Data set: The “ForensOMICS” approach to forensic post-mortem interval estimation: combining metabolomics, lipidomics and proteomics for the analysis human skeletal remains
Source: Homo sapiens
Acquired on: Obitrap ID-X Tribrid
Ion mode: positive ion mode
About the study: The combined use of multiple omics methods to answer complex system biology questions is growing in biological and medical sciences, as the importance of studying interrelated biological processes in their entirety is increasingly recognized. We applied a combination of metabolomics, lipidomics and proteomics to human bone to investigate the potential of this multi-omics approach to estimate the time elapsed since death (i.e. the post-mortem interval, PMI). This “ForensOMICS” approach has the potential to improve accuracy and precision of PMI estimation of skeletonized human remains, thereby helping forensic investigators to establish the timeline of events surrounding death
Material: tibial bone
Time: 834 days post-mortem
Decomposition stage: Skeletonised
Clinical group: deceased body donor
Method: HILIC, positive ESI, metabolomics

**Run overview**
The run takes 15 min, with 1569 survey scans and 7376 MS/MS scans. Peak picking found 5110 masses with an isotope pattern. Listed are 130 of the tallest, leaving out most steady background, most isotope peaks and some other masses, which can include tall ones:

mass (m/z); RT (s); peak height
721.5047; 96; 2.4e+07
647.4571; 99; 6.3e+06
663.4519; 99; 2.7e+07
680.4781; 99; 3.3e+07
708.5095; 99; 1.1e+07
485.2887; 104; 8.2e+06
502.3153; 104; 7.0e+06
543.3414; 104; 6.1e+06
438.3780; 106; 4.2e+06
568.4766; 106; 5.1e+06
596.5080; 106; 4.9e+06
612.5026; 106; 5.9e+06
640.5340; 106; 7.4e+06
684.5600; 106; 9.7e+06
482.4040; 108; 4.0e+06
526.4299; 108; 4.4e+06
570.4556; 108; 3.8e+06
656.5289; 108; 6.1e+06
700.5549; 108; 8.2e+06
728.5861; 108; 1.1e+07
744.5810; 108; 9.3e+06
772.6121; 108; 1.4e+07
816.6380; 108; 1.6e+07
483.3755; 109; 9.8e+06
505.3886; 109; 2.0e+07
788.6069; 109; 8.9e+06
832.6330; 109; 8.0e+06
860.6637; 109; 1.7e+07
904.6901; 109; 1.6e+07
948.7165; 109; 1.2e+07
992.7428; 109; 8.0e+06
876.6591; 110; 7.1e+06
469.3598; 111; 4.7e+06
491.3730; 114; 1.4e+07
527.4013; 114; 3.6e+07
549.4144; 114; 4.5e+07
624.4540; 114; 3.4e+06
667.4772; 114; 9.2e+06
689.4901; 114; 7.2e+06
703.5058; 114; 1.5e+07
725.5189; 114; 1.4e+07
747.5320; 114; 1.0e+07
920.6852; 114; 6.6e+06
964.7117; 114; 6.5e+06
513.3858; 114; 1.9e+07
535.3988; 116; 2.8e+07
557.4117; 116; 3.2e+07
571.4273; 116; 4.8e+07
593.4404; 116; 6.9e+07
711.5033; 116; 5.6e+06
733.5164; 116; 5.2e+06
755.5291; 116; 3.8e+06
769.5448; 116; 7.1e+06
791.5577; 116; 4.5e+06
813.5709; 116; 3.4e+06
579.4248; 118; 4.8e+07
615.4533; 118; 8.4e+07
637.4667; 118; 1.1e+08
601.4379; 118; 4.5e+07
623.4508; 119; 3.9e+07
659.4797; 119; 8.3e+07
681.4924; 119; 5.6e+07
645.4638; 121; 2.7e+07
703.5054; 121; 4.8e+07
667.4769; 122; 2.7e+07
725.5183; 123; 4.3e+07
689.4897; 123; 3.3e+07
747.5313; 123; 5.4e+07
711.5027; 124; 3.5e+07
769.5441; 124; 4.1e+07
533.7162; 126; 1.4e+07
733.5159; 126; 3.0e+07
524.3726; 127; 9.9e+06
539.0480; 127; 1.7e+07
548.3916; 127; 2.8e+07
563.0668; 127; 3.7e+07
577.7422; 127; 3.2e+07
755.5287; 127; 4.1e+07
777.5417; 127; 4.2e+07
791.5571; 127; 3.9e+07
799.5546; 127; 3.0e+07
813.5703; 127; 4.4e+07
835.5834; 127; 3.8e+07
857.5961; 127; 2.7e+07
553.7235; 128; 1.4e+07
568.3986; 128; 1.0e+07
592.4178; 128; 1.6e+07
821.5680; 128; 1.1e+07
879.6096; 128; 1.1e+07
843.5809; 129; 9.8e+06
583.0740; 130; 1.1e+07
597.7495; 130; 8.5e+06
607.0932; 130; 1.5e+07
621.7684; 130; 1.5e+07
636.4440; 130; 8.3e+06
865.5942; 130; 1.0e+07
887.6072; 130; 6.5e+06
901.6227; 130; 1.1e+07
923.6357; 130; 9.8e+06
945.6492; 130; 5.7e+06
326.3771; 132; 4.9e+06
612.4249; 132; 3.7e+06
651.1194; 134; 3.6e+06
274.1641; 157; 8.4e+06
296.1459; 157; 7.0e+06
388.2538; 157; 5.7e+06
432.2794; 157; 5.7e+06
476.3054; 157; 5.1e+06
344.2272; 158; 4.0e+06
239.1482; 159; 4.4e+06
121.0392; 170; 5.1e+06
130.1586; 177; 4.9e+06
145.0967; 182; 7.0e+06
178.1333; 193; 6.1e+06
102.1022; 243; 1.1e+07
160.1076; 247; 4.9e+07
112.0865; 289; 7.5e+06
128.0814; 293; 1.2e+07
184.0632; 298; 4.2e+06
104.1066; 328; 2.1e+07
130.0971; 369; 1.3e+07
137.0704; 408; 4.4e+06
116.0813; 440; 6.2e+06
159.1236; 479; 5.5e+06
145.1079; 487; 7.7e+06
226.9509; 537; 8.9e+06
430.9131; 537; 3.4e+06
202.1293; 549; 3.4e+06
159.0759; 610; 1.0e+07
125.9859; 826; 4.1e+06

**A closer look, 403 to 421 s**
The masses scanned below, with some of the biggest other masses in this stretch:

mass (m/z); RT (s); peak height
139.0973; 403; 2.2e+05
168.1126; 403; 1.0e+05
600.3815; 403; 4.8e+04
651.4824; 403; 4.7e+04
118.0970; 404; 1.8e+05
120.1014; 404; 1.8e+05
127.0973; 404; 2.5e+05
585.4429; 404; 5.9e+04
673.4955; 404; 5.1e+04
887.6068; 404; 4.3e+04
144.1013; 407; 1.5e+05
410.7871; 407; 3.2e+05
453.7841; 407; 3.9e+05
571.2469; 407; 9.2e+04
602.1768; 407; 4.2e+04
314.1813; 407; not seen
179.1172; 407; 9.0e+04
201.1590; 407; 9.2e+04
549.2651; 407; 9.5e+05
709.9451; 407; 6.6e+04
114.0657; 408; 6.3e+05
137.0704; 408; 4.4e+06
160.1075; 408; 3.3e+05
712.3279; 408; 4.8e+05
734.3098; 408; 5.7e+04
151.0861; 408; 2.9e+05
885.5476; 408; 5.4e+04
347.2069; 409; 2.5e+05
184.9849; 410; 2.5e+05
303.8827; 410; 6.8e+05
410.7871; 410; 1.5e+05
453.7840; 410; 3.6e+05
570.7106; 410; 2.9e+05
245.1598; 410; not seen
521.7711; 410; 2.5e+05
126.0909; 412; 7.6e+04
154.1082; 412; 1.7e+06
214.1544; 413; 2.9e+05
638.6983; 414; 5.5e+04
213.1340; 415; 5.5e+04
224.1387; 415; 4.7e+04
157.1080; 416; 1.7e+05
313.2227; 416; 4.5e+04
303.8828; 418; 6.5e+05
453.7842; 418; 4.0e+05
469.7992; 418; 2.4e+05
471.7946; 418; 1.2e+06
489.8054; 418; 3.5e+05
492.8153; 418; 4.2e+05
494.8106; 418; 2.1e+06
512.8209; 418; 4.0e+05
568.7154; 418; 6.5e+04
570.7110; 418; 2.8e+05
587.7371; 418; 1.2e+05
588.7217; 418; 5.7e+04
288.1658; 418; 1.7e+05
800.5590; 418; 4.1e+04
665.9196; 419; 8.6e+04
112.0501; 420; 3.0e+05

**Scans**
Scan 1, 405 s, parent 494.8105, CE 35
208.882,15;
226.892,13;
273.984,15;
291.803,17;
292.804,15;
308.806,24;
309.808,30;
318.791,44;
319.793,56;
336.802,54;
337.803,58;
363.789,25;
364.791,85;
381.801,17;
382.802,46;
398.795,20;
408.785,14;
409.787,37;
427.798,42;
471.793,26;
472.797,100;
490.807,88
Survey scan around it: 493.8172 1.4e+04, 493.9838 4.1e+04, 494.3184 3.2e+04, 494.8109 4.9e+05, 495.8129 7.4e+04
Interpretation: Reads as inorganic or metal-containing ion.

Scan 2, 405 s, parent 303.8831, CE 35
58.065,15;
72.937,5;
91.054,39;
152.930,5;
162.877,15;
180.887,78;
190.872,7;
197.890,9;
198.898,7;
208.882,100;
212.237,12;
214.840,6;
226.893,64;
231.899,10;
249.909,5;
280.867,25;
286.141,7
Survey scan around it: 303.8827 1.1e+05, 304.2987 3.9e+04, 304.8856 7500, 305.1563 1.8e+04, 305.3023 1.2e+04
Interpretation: Reads as inorganic or metal-containing ion.

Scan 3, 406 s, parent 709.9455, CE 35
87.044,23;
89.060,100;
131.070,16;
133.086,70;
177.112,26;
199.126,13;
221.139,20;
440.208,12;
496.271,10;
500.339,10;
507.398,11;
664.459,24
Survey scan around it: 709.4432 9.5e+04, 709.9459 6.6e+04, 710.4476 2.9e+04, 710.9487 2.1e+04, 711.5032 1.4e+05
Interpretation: No annotation. The spectrum may be mixed.

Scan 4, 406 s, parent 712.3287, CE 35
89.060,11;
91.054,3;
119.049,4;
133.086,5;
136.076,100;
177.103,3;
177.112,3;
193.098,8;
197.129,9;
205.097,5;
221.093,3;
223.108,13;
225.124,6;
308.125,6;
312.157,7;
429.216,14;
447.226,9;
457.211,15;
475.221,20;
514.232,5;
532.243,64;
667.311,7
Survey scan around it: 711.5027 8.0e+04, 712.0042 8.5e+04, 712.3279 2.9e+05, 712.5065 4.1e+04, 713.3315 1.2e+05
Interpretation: C34H46N7O10+; most likely C34H45N7O10 as [M+H]+. No structure assigned.
Peaks: 514.232: C30H32N3O5+; 475.221: C28H31N2O5+; 457.211: C28H29N2O4+; 447.226: C27H31N2O4+; 429.216: C27H29N2O3+; 223.108: C14H13N3+•
Ranked candidates for C34H45N7O10 [M+H]+: CC(C)CC(NC(=O)C1CCC(=O)N1)C(=O)NC(CO)C(=O)NC(Cc1ccc(O)cc1)C(=O)NCC(=O)NC(Cc1ccc(O)cc1)C(N)=O (in silico): 0.11; CCC(C)C(NC(=O)C1CCC(=O)N1)C(=O)NC(CO)C(=O)NC(Cc1ccc(O)cc1)C(=O)NCC(=O)NC(Cc1ccc(O)cc1)C(N)=O (in silico): 0.03; not listed: 0.86

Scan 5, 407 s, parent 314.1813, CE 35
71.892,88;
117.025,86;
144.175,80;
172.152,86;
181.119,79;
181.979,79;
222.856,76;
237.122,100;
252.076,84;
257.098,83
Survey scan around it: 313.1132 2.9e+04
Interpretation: Ion formula C13H24N5O4+; adduct and structure open. This scan alone may not settle the call. Much of the strong signal is not assigned to this ion.

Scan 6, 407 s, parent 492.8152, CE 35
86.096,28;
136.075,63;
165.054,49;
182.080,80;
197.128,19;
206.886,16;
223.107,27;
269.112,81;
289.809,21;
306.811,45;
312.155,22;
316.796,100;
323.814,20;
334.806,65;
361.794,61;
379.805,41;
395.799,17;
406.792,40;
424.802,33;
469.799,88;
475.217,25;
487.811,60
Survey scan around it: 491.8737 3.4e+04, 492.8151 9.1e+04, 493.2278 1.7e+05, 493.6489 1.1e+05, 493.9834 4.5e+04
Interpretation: Reads as inorganic or metal-containing ion. The spectrum may be mixed.

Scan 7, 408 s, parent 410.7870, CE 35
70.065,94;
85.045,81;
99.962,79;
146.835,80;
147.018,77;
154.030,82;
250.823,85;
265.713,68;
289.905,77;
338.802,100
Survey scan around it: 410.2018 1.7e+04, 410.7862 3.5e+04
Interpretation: Reads as inorganic or metal-containing ion. This scan alone may not settle the call.

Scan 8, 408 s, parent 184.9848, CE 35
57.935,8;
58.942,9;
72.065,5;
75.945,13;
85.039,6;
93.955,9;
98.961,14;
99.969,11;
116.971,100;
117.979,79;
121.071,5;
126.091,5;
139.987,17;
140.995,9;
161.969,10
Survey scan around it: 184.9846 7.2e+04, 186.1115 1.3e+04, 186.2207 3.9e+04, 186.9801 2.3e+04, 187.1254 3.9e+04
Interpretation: Reads as inorganic or metal-containing ion.

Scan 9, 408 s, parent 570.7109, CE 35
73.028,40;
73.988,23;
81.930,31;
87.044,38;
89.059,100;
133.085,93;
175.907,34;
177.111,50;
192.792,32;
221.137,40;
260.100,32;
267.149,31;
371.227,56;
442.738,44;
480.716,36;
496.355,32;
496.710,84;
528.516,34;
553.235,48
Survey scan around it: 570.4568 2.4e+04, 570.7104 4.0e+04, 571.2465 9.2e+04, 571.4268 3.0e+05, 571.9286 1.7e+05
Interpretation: Reads as inorganic or metal-containing ion. This scan alone may not settle the call. The spectrum may be mixed.

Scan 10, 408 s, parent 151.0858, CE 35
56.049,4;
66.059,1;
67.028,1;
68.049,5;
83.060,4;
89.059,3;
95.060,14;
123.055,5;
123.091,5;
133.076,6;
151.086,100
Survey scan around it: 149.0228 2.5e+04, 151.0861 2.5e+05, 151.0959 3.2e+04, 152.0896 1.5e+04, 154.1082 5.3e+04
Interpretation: Ion formula C8H11N2O+; adduct and structure open.
Peaks: 151.086: C8H11N2O+ (precursor); 133.076: C8H9N2+; 123.091: C7H11N2+; 123.055: C6H7N2O+; 95.060: C5H7N2+; 83.060: C4H7N2+; 68.049: C4H6N+; 67.028: C3H3N2+; 56.049: C3H6N+

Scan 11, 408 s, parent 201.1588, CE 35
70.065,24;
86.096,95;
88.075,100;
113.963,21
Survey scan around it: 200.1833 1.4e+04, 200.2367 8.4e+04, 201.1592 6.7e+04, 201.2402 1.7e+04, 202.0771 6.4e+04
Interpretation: C10H21N2O2+; most likely C10H20N2O2 as [M+H]+. No structure assigned. Class: Carboxylic acids and derivatives.
Peaks: 88.075: C4H10NO+; 86.096: C5H12N+; 70.065: C4H8N+

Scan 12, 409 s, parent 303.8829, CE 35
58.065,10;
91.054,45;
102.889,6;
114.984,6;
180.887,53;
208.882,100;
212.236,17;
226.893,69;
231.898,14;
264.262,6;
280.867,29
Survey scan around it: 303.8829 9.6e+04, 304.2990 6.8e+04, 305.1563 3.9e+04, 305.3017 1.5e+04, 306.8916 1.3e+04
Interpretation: Reads as inorganic or metal-containing ion.

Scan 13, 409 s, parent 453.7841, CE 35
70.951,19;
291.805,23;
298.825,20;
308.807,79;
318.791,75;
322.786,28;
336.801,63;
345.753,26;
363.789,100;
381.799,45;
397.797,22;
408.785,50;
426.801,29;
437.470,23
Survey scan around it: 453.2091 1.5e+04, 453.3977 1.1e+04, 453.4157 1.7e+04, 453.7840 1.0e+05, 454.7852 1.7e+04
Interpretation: Reads as inorganic or metal-containing ion.

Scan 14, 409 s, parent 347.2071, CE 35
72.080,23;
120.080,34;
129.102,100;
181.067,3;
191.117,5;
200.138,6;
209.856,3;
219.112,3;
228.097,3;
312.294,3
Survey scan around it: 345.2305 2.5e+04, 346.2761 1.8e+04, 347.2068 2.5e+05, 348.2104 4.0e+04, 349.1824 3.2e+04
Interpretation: Ranked ion formulas (unconfirmed): C18H27N4O3+, score 0.77. The first would be C18H26N4O3 as [M+H]+. If C18H27N4O3+: fragment formulas: 200.138 C9H18N3O2+, 191.117 C11H15N2O+, 129.102 C6H13N2O+, 120.080 C8H10N+, 72.080 C4H10N+.

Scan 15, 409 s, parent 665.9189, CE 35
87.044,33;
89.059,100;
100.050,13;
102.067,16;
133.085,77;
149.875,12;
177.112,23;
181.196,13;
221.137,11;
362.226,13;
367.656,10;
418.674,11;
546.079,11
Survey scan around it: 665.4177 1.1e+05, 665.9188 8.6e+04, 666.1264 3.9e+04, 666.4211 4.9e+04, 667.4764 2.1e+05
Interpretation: Unknown. The spectrum may be mixed.

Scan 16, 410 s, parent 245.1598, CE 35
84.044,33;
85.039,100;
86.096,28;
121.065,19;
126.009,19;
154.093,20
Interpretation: Ion formula C10H21N4O3+; adduct and structure open.
Peaks: 121.065: C8H9O+; 86.096: C5H12N+; 85.039: C3H5N2O+; 84.044: C4H6NO+

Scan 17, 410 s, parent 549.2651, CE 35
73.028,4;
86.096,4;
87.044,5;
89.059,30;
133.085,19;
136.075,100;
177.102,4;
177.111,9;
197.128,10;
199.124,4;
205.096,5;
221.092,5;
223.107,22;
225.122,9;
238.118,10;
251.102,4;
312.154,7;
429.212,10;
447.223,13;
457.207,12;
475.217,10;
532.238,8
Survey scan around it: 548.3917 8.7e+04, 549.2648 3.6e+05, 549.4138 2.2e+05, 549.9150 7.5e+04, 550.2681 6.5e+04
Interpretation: C25H37N6O8+; most likely C25H36N6O8 as [M+H]+. No structure assigned. The spectrum may be mixed.
Peaks: 532.238: C25H34N5O8+; 475.217: C23H31N4O7+; 457.207: C23H29N4O6+; 447.223: C22H31N4O6+; 312.154: C14H22N3O5+; 238.118: C11H16N3O3+; 225.122: C11H17N2O3+; 223.107: C11H15N2O3+; 221.092: C11H13N2O3+; 205.096: C11H13N2O2+; 197.128: C10H17N2O2+; 177.111: C8H17O4+; 177.102: C10H13N2O+; 136.075: C8H10NO+; 133.085: C6H13O3+; 89.059: C4H9O2+; 87.044: C4H7O2+; 73.028: C3H5O2+

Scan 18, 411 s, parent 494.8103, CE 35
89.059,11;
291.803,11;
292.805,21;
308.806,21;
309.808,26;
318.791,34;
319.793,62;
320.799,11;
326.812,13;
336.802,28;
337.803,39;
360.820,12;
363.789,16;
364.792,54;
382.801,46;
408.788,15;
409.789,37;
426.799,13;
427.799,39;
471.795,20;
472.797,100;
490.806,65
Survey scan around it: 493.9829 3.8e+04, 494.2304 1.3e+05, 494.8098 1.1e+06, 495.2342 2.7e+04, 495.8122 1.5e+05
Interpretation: Reads as inorganic or metal-containing ion.

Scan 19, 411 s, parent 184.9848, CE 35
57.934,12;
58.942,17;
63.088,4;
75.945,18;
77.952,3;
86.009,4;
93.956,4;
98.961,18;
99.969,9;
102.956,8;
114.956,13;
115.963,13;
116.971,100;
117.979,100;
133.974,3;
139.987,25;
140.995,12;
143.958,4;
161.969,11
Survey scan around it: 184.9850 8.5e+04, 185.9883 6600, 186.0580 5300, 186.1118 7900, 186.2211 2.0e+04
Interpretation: Reads as inorganic or metal-containing ion.

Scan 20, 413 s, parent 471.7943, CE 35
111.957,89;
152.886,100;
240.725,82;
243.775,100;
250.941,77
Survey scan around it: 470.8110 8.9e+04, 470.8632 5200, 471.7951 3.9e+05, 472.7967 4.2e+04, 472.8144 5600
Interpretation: Reads as inorganic or metal-containing ion.

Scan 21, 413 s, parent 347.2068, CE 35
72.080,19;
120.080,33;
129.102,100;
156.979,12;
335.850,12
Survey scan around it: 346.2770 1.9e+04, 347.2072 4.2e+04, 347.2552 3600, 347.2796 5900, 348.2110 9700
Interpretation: Best ion formula, uncertain: C18H27N4O3+.
Peaks: 129.102: C6H13N2O+; 120.080: C8H10N+; 72.080: C4H10N+
Ranked candidates for C18H26N4O3 [M+H]+: CC(C)C(NC(=O)Nc1ccccc1)C(=O)N1CCC(C(N)=O)CC1: 0.25; not listed: 0.75

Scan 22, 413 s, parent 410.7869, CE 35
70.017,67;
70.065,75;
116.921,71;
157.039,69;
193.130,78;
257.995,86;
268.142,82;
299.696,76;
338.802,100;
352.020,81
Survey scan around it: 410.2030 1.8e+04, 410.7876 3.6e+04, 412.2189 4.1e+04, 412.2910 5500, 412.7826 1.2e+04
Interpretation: Reads as inorganic or metal-containing ion. This scan alone may not settle the call.

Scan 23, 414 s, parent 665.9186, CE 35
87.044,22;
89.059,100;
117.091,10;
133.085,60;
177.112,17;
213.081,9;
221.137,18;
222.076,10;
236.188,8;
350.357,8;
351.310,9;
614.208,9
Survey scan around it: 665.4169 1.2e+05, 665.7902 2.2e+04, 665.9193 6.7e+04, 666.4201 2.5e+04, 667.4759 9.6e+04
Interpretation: No annotation. The spectrum may be mixed.

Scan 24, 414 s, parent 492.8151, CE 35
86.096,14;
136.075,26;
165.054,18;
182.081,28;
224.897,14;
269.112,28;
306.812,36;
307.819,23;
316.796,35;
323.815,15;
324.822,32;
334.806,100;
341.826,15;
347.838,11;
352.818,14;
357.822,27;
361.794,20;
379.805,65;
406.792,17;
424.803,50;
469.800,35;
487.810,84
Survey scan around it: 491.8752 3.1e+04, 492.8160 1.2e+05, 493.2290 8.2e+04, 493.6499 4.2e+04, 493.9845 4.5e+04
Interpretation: Reads as inorganic or metal-containing ion.

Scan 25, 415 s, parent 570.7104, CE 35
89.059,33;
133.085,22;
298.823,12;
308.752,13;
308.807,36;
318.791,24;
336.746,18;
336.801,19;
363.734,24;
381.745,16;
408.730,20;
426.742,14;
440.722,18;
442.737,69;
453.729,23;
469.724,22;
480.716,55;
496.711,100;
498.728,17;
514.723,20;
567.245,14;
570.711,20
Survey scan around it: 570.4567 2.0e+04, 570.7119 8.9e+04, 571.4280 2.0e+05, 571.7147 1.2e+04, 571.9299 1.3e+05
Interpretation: Reads as inorganic or metal-containing ion.

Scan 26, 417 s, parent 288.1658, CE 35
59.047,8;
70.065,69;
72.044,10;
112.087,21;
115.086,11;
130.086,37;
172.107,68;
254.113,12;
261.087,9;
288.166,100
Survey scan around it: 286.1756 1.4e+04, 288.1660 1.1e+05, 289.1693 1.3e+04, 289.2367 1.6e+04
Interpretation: C11H22N5O4+; most likely C11H21N5O4 as [M+H]+. No structure assigned. Class: Carboxylic acids and derivatives.
Peaks: 288.166: C11H22N5O4+ (precursor); 172.107: C7H14N3O2+; 130.086: C6H12NO2+; 115.086: C5H11N2O+; 112.087: C5H10N3+; 72.044: C3H6NO+; 70.065: C4H8N+

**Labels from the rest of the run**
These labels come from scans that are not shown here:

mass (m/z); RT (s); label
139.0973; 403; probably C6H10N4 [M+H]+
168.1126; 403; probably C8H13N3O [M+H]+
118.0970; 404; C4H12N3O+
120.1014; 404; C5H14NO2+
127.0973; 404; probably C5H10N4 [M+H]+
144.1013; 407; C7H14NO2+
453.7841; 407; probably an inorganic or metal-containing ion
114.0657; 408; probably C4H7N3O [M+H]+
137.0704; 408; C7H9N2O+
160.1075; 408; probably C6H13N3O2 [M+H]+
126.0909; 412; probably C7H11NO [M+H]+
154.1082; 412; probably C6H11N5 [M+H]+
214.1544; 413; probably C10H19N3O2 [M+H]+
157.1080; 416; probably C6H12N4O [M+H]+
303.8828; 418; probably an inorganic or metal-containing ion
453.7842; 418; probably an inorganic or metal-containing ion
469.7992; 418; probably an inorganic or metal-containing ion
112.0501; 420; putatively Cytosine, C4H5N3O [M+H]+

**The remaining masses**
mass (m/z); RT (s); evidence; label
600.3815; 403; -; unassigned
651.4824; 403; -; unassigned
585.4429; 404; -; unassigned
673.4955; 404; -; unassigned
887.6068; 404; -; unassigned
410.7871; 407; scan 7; probably an inorganic or metal-containing ion
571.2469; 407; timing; probably [M+Na]+ of the molecule that gives 549.2651 (C25H36N6O8)
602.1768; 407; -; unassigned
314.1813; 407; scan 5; probably C13H24N5O4+ (the spectrum may be mixed) (not in the survey scan, so doubtful)
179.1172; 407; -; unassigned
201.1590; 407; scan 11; probably C10H20N2O2 [M+H]+
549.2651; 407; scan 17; probably C25H36N6O8 [M+H]+ (the spectrum may be mixed)
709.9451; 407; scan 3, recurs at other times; unassigned (perhaps background, or a peak's tail)
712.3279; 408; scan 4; probably C34H45N7O10 [M+H]+
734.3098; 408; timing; probably [M+Na]+ of the molecule that gives 712.3279 (C34H45N7O10)
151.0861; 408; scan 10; C8H11N2O+
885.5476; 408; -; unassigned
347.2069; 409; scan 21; tentatively C18H27N4O3+
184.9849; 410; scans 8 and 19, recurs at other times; probably an inorganic or metal-containing ion (perhaps background, or a peak's tail)
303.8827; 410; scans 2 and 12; probably an inorganic or metal-containing ion
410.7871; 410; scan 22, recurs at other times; probably an inorganic or metal-containing ion (perhaps background, or a peak's tail)
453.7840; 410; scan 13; probably an inorganic or metal-containing ion
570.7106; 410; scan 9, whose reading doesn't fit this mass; unassigned
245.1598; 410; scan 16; C10H21N4O3+ (not in the survey scan, so doubtful)
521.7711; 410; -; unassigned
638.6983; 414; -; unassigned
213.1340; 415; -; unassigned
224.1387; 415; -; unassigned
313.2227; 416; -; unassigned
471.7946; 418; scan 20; probably an inorganic or metal-containing ion
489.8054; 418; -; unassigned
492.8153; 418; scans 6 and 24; probably an inorganic or metal-containing ion
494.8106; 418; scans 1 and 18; probably an inorganic or metal-containing ion
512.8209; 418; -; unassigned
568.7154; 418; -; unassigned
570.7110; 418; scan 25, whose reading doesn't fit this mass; unassigned
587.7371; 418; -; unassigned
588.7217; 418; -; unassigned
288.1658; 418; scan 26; probably C11H21N5O4 [M+H]+
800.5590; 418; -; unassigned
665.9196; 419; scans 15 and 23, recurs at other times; unassigned (perhaps background, or a peak's tail)

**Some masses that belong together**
- At 407 s, 2 masses probably come from one molecule, C25H36N6O8: 549.2651 [M+H]+ and 571.2469 [M+Na]+.
- At 408 s, 2 masses probably come from one molecule, C34H45N7O10: 712.3279 [M+H]+ and 734.3098 [M+Na]+.